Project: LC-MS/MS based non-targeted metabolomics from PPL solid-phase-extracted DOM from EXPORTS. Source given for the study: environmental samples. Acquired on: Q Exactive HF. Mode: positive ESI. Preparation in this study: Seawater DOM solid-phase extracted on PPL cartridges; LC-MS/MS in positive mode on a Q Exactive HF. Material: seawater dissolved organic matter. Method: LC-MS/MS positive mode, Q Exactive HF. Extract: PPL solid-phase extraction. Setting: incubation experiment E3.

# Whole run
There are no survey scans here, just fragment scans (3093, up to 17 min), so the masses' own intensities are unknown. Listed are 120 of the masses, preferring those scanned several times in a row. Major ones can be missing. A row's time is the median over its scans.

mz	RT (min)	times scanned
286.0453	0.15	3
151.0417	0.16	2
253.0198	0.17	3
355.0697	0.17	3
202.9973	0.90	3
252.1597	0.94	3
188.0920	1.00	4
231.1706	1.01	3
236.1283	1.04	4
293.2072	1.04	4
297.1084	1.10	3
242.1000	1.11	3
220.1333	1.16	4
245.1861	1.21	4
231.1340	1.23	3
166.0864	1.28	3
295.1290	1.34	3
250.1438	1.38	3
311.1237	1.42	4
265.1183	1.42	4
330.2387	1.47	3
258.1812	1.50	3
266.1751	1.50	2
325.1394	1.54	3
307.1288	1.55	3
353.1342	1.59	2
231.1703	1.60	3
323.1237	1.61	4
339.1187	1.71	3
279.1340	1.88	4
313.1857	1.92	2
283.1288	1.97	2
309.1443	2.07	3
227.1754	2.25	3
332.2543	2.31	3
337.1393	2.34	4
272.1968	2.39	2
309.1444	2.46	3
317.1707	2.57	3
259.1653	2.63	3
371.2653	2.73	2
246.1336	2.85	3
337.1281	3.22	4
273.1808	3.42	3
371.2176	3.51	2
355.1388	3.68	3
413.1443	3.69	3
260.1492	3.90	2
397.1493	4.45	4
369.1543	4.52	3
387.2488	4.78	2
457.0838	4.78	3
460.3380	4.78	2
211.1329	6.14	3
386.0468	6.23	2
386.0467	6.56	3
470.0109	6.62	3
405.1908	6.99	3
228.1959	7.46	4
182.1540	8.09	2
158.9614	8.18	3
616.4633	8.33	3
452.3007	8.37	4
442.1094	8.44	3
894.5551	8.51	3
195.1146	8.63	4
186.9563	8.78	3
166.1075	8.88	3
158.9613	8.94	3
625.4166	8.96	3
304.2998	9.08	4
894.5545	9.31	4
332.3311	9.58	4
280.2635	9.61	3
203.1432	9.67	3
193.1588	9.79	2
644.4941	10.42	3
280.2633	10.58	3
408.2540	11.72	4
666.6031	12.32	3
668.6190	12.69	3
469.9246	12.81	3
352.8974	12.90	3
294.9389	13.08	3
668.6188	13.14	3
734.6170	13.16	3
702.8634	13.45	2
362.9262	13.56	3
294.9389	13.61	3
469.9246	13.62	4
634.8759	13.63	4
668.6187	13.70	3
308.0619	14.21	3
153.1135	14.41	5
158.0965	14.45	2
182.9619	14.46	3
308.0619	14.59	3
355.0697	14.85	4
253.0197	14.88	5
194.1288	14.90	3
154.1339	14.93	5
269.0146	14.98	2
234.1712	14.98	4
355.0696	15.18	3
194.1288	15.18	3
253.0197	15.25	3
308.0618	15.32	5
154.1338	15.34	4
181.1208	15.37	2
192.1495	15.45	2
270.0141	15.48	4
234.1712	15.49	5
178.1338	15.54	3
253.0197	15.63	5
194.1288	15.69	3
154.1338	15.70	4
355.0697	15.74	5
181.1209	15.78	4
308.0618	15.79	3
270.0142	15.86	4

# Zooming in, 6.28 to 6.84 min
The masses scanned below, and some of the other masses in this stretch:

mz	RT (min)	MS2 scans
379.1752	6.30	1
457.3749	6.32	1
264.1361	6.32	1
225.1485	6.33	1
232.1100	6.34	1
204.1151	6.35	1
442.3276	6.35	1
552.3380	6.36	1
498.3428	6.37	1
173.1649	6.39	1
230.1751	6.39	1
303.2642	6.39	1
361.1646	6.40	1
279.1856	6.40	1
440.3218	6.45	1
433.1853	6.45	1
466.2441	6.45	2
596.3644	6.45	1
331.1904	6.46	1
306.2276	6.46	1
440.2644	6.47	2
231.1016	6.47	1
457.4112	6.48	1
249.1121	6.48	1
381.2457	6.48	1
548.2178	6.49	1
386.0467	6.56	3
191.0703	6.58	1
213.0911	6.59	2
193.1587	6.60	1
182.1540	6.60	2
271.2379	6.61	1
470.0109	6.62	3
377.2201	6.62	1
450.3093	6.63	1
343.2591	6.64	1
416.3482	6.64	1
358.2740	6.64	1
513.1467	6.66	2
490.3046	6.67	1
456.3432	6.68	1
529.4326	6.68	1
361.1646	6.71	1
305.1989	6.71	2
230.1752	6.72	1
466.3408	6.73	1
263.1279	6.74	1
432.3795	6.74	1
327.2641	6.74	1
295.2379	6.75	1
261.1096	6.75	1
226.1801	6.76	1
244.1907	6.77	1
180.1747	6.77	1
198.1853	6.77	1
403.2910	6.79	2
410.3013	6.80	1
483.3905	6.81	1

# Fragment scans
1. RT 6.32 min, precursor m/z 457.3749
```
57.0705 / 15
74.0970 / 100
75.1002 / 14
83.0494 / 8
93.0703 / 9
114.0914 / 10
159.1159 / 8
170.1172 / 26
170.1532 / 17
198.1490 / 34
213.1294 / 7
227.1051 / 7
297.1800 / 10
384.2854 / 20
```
Fragments with one fitting formula: 114.0914 C6H12NO+, 93.0703 C7H9+, 83.0494 C5H7O+, 74.0970 C4H12N+, 57.0705 C4H9+. Candidate ion formulas, none certain: C24H49N4O4+ 0.29.

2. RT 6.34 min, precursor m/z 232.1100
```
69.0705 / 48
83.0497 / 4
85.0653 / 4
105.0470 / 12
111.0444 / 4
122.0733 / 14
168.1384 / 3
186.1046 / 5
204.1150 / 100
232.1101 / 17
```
The ion is C11H19ClNO2+.
Peak formulas, by exact mass: 232.1101 precursor; 204.1150 C10H19ClNO+ loss of CO; 186.1046 C10H17ClN+ loss of CH2O2; 122.0733 C5H13ClN+; 111.0444 C6H7O2+; 105.0470 C5H10Cl+; 85.0653 C5H9O+; 83.0497 C5H7O+; 69.0705 C5H9+

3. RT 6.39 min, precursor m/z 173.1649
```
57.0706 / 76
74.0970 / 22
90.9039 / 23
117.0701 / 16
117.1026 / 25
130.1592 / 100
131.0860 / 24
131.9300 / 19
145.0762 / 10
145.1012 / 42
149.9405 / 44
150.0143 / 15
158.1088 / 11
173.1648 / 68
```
C9H21N2O+; most likely C9H20N2O as [M+H]+. No structure assigned. Class: Organic carbonic acids and derivatives.
Candidates for C9H20N2O [M+H]+, with the chance of each: 1,1-dibutylurea, CCCCN(CCCC)C(N)=O, p=0.10; none of these, p=0.90
Peak formulas, by exact mass: 173.1648 precursor; 130.1592 C8H20N+ loss of HNCO; 117.1026 C5H13N2O+ loss of C4H8; 74.0970 C4H12N+ loss of C5H9NO; 57.0706 C4H9+

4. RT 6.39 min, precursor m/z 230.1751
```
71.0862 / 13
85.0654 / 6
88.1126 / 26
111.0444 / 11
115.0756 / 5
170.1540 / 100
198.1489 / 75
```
C12H24NO3+; most likely C12H23NO3 as [M+H]+. No structure assigned. Class: Fatty Acyls.
Peak formulas, by exact mass: 198.1489 C11H20NO2+ loss of CH4O; 170.1540 C10H20NO+ loss of C2H4O2; 115.0756 C6H11O2+; 111.0444 C6H7O2+; 88.1126 C5H14N+; 85.0654 C5H9O+; 71.0862 C5H11+

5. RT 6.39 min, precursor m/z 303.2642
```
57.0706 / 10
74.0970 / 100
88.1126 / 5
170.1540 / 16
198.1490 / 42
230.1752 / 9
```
The ion is C16H35N2O3+. Another ion of the same compound would help confirm this.
Peak formulas, by exact mass: 230.1752 C12H24NO3+ loss of C4H11N; 170.1540 C10H20NO+; 88.1126 C5H14N+; 74.0970 C4H12N+; 57.0706 C4H9+

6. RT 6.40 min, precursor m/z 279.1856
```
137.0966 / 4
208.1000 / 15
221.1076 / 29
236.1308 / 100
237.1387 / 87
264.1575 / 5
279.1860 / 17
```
C19H23N2+; most likely C19H22N2 as [M+H]+. No structure assigned.
Candidates for C19H22N2 [M+H]+, with the chance of each: CCN(c1ccc(-c2cc3ccccc3[nH]2)cc1)C(C)C (in silico), p=0.10; none of these, p=0.90
Peak formulas, by exact mass: 279.1860 precursor; 237.1387 C16H17N2+ loss of C3H6; 236.1308 C16H16N2+•; 221.1076 C15H13N2+ loss of C4H10; 208.1000 C14H12N2+•

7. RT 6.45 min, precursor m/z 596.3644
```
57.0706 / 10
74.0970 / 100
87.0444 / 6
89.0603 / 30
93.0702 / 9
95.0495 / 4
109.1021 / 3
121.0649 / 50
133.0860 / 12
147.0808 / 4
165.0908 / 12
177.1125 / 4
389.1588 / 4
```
The ion is C28H54NO12+. Class: Phenol ethers.
Peak formulas, by exact mass: 165.0908 C10H13O2+; 147.0808 C10H11O+; 133.0860 C6H13O3+; 121.0649 C8H9O+; 93.0702 C7H9+; 89.0603 C4H9O2+; 87.0444 C4H7O2+; 57.0706 C4H9+

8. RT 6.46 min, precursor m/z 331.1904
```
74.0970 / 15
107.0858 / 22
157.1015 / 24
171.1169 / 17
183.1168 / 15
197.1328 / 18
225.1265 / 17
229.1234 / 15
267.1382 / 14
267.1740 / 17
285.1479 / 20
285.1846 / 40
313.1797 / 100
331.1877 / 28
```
The ion is C20H27O4+.
Peak formulas, by exact mass: 331.1877 precursor; 313.1797 C20H25O3+ loss of H2O; 267.1382 C18H19O2+; 229.1234 C15H17O2+; 197.1328 C15H17+; 183.1168 C14H15+; 171.1169 C13H15+; 157.1015 C12H13+; 107.0858 C8H11+

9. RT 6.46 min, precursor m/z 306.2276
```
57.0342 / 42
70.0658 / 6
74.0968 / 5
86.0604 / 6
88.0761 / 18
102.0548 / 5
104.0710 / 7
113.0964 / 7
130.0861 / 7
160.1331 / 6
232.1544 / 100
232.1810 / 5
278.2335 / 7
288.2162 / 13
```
C15H32NO5+; most likely C15H31NO5 as [M+H]+. No structure assigned.
Candidates for C15H31NO5 [M+H]+, with the chance of each: CCCCOCC(O)CN(C=O)CC(O)COCCCC (in silico), p=0.14; none of these, p=0.86
Peak formulas, by exact mass: 278.2335 C14H32NO4+ loss of CO; 232.1544 C11H22NO4+ loss of C4H10O; 160.1331 C8H18NO2+; 130.0861 C6H12NO2+; 113.0964 C7H13O+; 104.0710 C4H10NO2+; 102.0548 C4H8NO2+; 88.0761 C4H10NO+; 86.0604 C4H8NO+; 74.0968 C4H12N+; 70.0658 C4H8N+; 57.0342 C3H5O+

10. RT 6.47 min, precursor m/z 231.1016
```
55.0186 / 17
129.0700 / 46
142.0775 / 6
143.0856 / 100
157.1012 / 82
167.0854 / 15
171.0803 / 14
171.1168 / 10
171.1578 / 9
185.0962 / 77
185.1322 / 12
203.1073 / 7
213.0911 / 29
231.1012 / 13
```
The ion is C14H15O3+.
Peak formulas, by exact mass: 231.1012 precursor; 213.0911 C14H13O2+ loss of H2O; 203.1073 C13H15O2+ loss of CO; 185.0962 C13H13O+ loss of CH2O2; 171.0803 C12H11O+ loss of C2H4O2; 167.0854 C13H11+ loss of CH2O2 + H2O; 157.1012 C12H13+ loss of C2H2O3; 143.0856 C11H11+ loss of C3H4O3; 129.0700 C10H9+; 55.0186 C3H3O+

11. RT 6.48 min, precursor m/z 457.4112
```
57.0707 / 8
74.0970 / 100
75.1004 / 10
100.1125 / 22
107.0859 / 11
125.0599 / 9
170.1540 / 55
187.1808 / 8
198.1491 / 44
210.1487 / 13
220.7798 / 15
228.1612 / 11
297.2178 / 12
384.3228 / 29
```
Fragments with one fitting formula: 170.1540 C10H20NO+, 125.0599 C7H9O2+, 107.0859 C8H11+, 100.1125 C6H14N+, 74.0970 C4H12N+. Candidate ion formulas, none certain: C25H53N4O3+ 0.29.

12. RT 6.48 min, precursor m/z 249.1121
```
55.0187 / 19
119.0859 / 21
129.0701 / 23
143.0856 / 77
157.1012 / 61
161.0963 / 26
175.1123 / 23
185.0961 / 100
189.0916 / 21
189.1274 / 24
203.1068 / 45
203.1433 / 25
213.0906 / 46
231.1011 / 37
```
C14H17O4+; most likely C14H16O4 as [M+H]+. No structure assigned.
Peak formulas, by exact mass: 203.1068 C13H15O2+ loss of CH2O2; 189.0916 C12H13O2+ loss of C2H4O2; 185.0961 C13H13O+ loss of CH2O2 + H2O; 175.1123 C12H15O+ loss of C2H2O3; 161.0963 C11H13O+ loss of C3H4O3; 157.1012 C12H13+ loss of C2H4O4; 143.0856 C11H11+; 129.0701 C10H9+; 119.0859 C9H11+; 55.0187 C3H3O+

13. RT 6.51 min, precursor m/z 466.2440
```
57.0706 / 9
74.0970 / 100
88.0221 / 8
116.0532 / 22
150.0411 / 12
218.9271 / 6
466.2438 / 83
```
Tentative composition C24H36NO8+. Another ion of the same compound would help confirm this.
Peak formulas, by exact mass: 466.2438 precursor; 150.0411 C4H8NO5+; 57.0706 C4H9+

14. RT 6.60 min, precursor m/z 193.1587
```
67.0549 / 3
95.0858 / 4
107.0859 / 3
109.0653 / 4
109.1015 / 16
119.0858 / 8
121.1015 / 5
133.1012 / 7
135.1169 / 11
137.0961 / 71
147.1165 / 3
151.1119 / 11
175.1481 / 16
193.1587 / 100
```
Level 3: related to the [M+H]+ ion of Cashmeran, CC1C(C)(C)C2=C(C(=O)CCC2)C1(C)C, with -CH2 (-14.0157 Da). Ion C13H21O+, neutral C13H20O. Likely change: one CH2 fewer (demethylated form or lower homolog). The formula is firmer than the structure.
Peak formulas, by exact mass: 193.1587 precursor; 175.1481 C13H19+ loss of H2O; 151.1119 C10H15O+ loss of C3H6; 147.1165 C11H15+ loss of C2H6O; 137.0961 C9H13O+ loss of C4H8; 135.1169 C10H15+ loss of C3H6O; 133.1012 C10H13+ loss of C3H8O; 121.1015 C9H13+ loss of C4H8O; 119.0858 C9H11+ loss of C4H10O; 109.1015 C8H13+ loss of C5H8O; 109.0653 C7H9O+ loss of C6H12; 107.0859 C8H11+ loss of C5H10O; 95.0858 C7H11+ loss of C6H10O; 67.0549 C5H7+

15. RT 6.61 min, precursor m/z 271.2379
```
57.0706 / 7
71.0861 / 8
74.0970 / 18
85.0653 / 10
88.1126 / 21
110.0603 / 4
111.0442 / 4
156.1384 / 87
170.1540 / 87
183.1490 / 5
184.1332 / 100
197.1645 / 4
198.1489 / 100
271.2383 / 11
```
C15H31N2O2+; most likely C15H30N2O2 as [M+H]+. No structure assigned.
Candidates for C15H30N2O2 [M+H]+, with the chance of each: CCCCCNC(=O)CCCCC(=O)NCCCC (in silico), p=0.15; none of these, p=0.85
Peak formulas, by exact mass: 271.2383 precursor; 198.1489 C11H20NO2+ loss of C4H11N; 197.1645 C11H21N2O+ loss of C4H10O; 184.1332 C10H18NO2+ loss of C5H13N; 183.1490 C10H19N2O+ loss of C5H12O; 170.1540 C10H20NO+; 156.1384 C9H18NO+; 111.0442 C6H7O2+; 110.0603 C6H8NO+; 88.1126 C5H14N+; 85.0653 C5H9O+; 74.0970 C4H12N+; 71.0861 C5H11+; 57.0706 C4H9+

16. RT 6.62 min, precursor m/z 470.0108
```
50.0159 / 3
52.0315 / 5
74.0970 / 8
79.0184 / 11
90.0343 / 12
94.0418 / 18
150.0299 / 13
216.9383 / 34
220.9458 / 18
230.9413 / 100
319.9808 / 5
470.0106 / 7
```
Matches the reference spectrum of Iodonitrotetrazolium. Formula C19H13IN5O2, ion [M]+, structure O=[N+]([O-])c1ccc(-[n+]2nc(-c3ccccc3)nn2-c2ccc(I)cc2)cc1. Belongs to Organoheterocyclic compounds / Azoles.

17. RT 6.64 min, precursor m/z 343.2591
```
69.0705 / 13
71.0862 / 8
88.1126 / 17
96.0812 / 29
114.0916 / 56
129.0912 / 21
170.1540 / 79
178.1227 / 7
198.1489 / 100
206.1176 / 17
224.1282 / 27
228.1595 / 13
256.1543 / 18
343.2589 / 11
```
The ion is C18H35N2O4+.
Peak formulas, by exact mass: 343.2589 precursor; 256.1543 C13H22NO4+ loss of C5H13N; 228.1595 C12H22NO3+; 198.1489 C11H20NO2+; 178.1227 C11H16NO+; 170.1540 C10H20NO+; 129.0912 C7H13O2+; 114.0916 C6H12NO+; 96.0812 C6H10N+; 88.1126 C5H14N+; 71.0862 C5H11+; 69.0705 C5H9+

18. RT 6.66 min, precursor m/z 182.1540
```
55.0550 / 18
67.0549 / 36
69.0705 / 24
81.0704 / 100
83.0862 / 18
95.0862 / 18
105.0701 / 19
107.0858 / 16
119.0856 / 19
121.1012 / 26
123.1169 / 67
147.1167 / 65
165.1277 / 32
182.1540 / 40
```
The ion is C11H20NO+.
Peak formulas, by exact mass: 182.1540 precursor; 165.1277 C11H17O+ loss of NH3; 147.1167 C11H15+ loss of H2O + NH3; 123.1169 C9H15+ loss of C2H5NO; 121.1012 C9H13+ loss of C2H7NO; 119.0856 C9H11+; 107.0858 C8H11+ loss of C3H9NO; 105.0701 C8H9+; 95.0862 C7H11+ loss of C4H9NO; 83.0862 C6H11+ loss of C5H9NO; 81.0704 C6H9+; 69.0705 C5H9+; 67.0549 C5H7+; 55.0550 C4H7+

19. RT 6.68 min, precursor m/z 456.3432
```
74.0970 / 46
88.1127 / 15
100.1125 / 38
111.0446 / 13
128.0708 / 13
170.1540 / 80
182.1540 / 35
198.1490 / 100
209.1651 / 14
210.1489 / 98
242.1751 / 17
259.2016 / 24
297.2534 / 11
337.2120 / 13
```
The ion is C24H46N3O5+.
Peak formulas, by exact mass: 259.2016 C13H27N2O3+; 242.1751 C13H24NO3+; 210.1489 C12H20NO2+; 209.1651 C12H21N2O+; 198.1490 C11H20NO2+; 182.1540 C11H20NO+; 170.1540 C10H20NO+; 128.0708 C6H10NO2+; 111.0446 C6H7O2+; 100.1125 C6H14N+; 88.1127 C5H14N+; 74.0970 C4H12N+

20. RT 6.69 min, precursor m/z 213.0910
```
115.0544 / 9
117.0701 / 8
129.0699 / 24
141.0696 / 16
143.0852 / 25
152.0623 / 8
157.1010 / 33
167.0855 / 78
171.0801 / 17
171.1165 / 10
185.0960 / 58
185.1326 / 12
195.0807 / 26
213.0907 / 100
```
The ion is C14H13O2+.
Peak formulas, by exact mass: 213.0907 precursor; 195.0807 C14H11O+ loss of H2O; 185.0960 C13H13O+ loss of CO; 171.0801 C12H11O+ loss of C2H2O; 167.0855 C13H11+ loss of CH2O2; 157.1010 C12H13+ loss of C2O2; 152.0623 C12H8+•; 143.0852 C11H11+ loss of C3H2O2; 141.0696 C11H9+ loss of C3H4O2; 129.0699 C10H9+ loss of C4H4O2; 117.0701 C9H9+ loss of C5H4O2; 115.0544 C9H7+ loss of C5H6O2

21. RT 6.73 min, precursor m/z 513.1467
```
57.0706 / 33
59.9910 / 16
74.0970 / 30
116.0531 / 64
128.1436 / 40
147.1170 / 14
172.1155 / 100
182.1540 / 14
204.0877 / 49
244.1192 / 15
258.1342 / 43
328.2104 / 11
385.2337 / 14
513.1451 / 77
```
Fragments with one fitting formula: 147.1170 C11H15+, 128.1436 C8H18N+, 74.0970 C4H12N+.

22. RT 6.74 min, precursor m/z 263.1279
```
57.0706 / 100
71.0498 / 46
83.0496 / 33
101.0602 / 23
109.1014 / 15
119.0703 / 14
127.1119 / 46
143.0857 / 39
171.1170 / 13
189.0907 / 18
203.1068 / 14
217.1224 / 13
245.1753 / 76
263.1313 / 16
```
The ion is C15H19O4+.
Peak formulas, by exact mass: 263.1313 precursor; 217.1224 C14H17O2+ loss of CH2O2; 203.1068 C13H15O2+ loss of C2H4O2; 189.0907 C12H13O2+ loss of C3H6O2; 171.1170 C13H15+ loss of C2H4O4; 143.0857 C11H11+; 127.1119 C8H15O+; 119.0703 C5H11O3+; 109.1014 C8H13+; 101.0602 C5H9O2+; 83.0496 C5H7O+; 71.0498 C4H7O+; 57.0706 C4H9+

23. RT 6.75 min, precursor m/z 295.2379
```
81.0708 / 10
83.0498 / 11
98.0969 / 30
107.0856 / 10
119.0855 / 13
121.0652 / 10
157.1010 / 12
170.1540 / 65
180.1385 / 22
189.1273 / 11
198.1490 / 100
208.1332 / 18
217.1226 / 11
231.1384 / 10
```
The ion is C17H31N2O2+.
Peak formulas, by exact mass: 208.1332 C12H18NO2+ loss of C5H13N; 198.1490 C11H20NO2+ loss of C6H11N; 180.1385 C11H18NO+; 170.1540 C10H20NO+; 157.1010 C12H13+; 121.0652 C8H9O+; 119.0855 C9H11+; 107.0856 C8H11+; 98.0969 C6H12N+; 83.0498 C5H7O+; 81.0708 C6H9+

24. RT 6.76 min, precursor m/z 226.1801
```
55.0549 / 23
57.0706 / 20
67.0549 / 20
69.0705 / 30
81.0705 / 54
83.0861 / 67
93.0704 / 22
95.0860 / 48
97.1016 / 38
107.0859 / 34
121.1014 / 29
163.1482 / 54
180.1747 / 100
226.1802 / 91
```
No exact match. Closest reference: FA 13:1;O2 ([M+H-H2O]+ 227.1642), shifted by -0.9840 (+HN -O). Ion formula C13H24NO2+. Probably O replaced by NH (such as acid to amide); the site is not known. The formula is firmer than the structure.
Peak formulas, by exact mass: 226.1802 precursor; 180.1747 C12H22N+ loss of CH2O2; 163.1482 C12H19+ loss of CH5NO2; 121.1014 C9H13+; 107.0859 C8H11+; 97.1016 C7H13+; 95.0860 C7H11+; 93.0704 C7H9+; 83.0861 C6H11+; 81.0705 C6H9+; 69.0705 C5H9+; 67.0549 C5H7+; 57.0706 C4H9+; 55.0549 C4H7+

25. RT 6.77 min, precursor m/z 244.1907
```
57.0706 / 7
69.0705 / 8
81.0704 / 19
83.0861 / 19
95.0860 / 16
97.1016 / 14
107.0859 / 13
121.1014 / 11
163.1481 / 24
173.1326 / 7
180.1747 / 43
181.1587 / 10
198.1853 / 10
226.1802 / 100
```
C13H26NO3+; most likely C13H25NO3 as [M+H]+. No structure assigned. Class: Fatty Acyls.
Candidates for C13H25NO3 [M+H]+, with the chance of each: 13-amino-13-oxotridecanoic acid, NC(=O)CCCCCCCCCCCC(=O)O (in silico), p=0.21; none of these, p=0.79
Peak formulas, by exact mass: 226.1802 C13H24NO2+ loss of H2O; 198.1853 C12H24NO+ loss of CH2O2; 181.1587 C12H21O+ loss of CH5NO2; 180.1747 C12H22N+ loss of CH2O2 + H2O; 173.1326 C13H17+; 163.1481 C12H19+; 121.1014 C9H13+; 107.0859 C8H11+; 97.1016 C7H13+; 95.0860 C7H11+; 83.0861 C6H11+; 81.0704 C6H9+; 69.0705 C5H9+; 57.0706 C4H9+

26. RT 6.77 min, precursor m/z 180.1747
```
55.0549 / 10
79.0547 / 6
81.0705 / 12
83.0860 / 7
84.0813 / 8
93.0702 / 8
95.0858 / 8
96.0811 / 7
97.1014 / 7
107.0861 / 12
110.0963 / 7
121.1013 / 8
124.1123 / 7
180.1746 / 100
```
The ion is C12H22N+.
Peak formulas, by exact mass: 180.1746 precursor; 124.1123 C8H14N+ loss of C4H8; 121.1013 C9H13+ loss of C3H9N; 110.0963 C7H12N+ loss of C5H10; 107.0861 C8H11+ loss of C4H11N; 97.1014 C7H13+ loss of C5H9N; 96.0811 C6H10N+ loss of C6H12; 95.0858 C7H11+ loss of C5H11N; 93.0702 C7H9+ loss of C5H13N; 84.0813 C5H10N+ loss of C7H12; 83.0860 C6H11+ loss of C6H11N; 81.0705 C6H9+ loss of C6H13N; 79.0547 C6H7+; 55.0549 C4H7+

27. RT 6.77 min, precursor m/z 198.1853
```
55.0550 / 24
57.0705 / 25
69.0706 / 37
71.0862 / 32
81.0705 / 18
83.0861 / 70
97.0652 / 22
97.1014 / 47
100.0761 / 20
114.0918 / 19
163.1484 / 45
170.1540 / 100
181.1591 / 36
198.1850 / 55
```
The ion is C12H24NO+.
Peak formulas, by exact mass: 198.1850 precursor; 181.1591 C12H21O+ loss of NH3; 170.1540 C10H20NO+ loss of C2H4; 163.1484 C12H19+ loss of H2O + NH3; 114.0918 C6H12NO+ loss of C6H12; 100.0761 C5H10NO+ loss of C7H14; 97.1014 C7H13+; 97.0652 C6H9O+; 83.0861 C6H11+; 81.0705 C6H9+; 71.0862 C5H11+; 69.0706 C5H9+; 57.0705 C4H9+; 55.0550 C4H7+

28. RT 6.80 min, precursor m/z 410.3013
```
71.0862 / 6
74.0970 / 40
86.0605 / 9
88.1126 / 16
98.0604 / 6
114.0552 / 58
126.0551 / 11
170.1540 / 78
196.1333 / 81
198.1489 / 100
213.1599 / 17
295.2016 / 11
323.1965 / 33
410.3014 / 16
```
Tentative composition C22H40N3O4+.
Peak formulas, by exact mass: 410.3014 precursor; 323.1965 C17H27N2O4+ loss of C5H13N; 295.2016 C16H27N2O3+; 213.1599 C11H21N2O2+; 198.1489 C11H20NO2+; 196.1333 C11H18NO2+; 170.1540 C10H20NO+; 126.0551 C6H8NO2+; 114.0552 C5H8NO2+; 98.0604 C5H8NO+; 88.1126 C5H14N+; 86.0605 C4H8NO+; 74.0970 C4H12N+; 71.0862 C5H11+

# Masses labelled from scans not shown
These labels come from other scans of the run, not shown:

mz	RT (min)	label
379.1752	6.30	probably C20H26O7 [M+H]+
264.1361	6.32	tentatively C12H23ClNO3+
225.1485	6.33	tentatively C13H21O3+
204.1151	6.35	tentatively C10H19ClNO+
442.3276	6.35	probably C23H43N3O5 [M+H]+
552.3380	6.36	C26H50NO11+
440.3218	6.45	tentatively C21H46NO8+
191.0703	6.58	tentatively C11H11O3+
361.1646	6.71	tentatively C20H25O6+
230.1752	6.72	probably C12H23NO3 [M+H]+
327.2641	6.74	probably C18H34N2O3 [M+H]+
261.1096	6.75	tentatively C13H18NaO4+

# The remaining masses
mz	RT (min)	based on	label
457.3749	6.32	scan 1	unassigned
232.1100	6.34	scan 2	C11H19ClNO2+
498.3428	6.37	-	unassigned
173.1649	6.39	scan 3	probably C9H20N2O [M+H]+
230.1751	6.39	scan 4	probably C12H23NO3 [M+H]+
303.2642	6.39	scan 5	probably C16H35N2O3+
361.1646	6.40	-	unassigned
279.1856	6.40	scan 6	probably C19H22N2 [M+H]+
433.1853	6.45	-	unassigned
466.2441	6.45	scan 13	tentatively C24H36NO8+
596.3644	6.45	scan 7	C28H54NO12+
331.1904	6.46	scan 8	C20H27O4+
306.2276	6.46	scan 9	probably C15H31NO5 [M+H]+
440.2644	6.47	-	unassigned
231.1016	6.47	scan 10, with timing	probably [M+H-H2O]+ of the molecule that gives 249.1121 (C14H16O4)
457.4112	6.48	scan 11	unassigned
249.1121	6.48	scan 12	probably C14H16O4 [M+H]+
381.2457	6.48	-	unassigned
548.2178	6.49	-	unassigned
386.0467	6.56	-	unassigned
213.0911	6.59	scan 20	C14H13O2+
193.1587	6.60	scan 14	probably C13H20O [M+H]+
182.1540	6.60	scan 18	C11H20NO+
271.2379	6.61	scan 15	probably C15H30N2O2 [M+H]+
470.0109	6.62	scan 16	putatively Iodonitrotetrazolium, C19H13IN5O2 [M]+
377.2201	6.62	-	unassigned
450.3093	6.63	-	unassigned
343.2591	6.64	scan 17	C18H35N2O4+
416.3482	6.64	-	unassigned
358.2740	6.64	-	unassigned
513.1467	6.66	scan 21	unassigned
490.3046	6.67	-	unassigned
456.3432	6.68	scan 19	C24H46N3O5+
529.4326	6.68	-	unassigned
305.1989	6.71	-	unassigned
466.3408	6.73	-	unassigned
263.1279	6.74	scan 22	C15H19O4+
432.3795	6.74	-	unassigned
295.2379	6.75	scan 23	C17H31N2O2+
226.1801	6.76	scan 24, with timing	probably [M+H-H2O]+ of the molecule that gives 244.1907 (C13H25NO3)
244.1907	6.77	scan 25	probably C13H25NO3 [M+H]+
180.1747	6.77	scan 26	C12H22N+
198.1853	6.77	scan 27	C12H24NO+
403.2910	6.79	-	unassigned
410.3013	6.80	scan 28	tentatively C22H40N3O4+
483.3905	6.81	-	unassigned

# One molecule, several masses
- At 6.48 min, 2 masses probably come from one molecule, C14H16O4: 249.1121 [M+H]+ and 231.1016 [M+H-H2O]+.
- At 6.77 min, 2 masses probably come from one molecule, C13H25NO3: 244.1907 [M+H]+ and 226.1801 [M+H-H2O]+.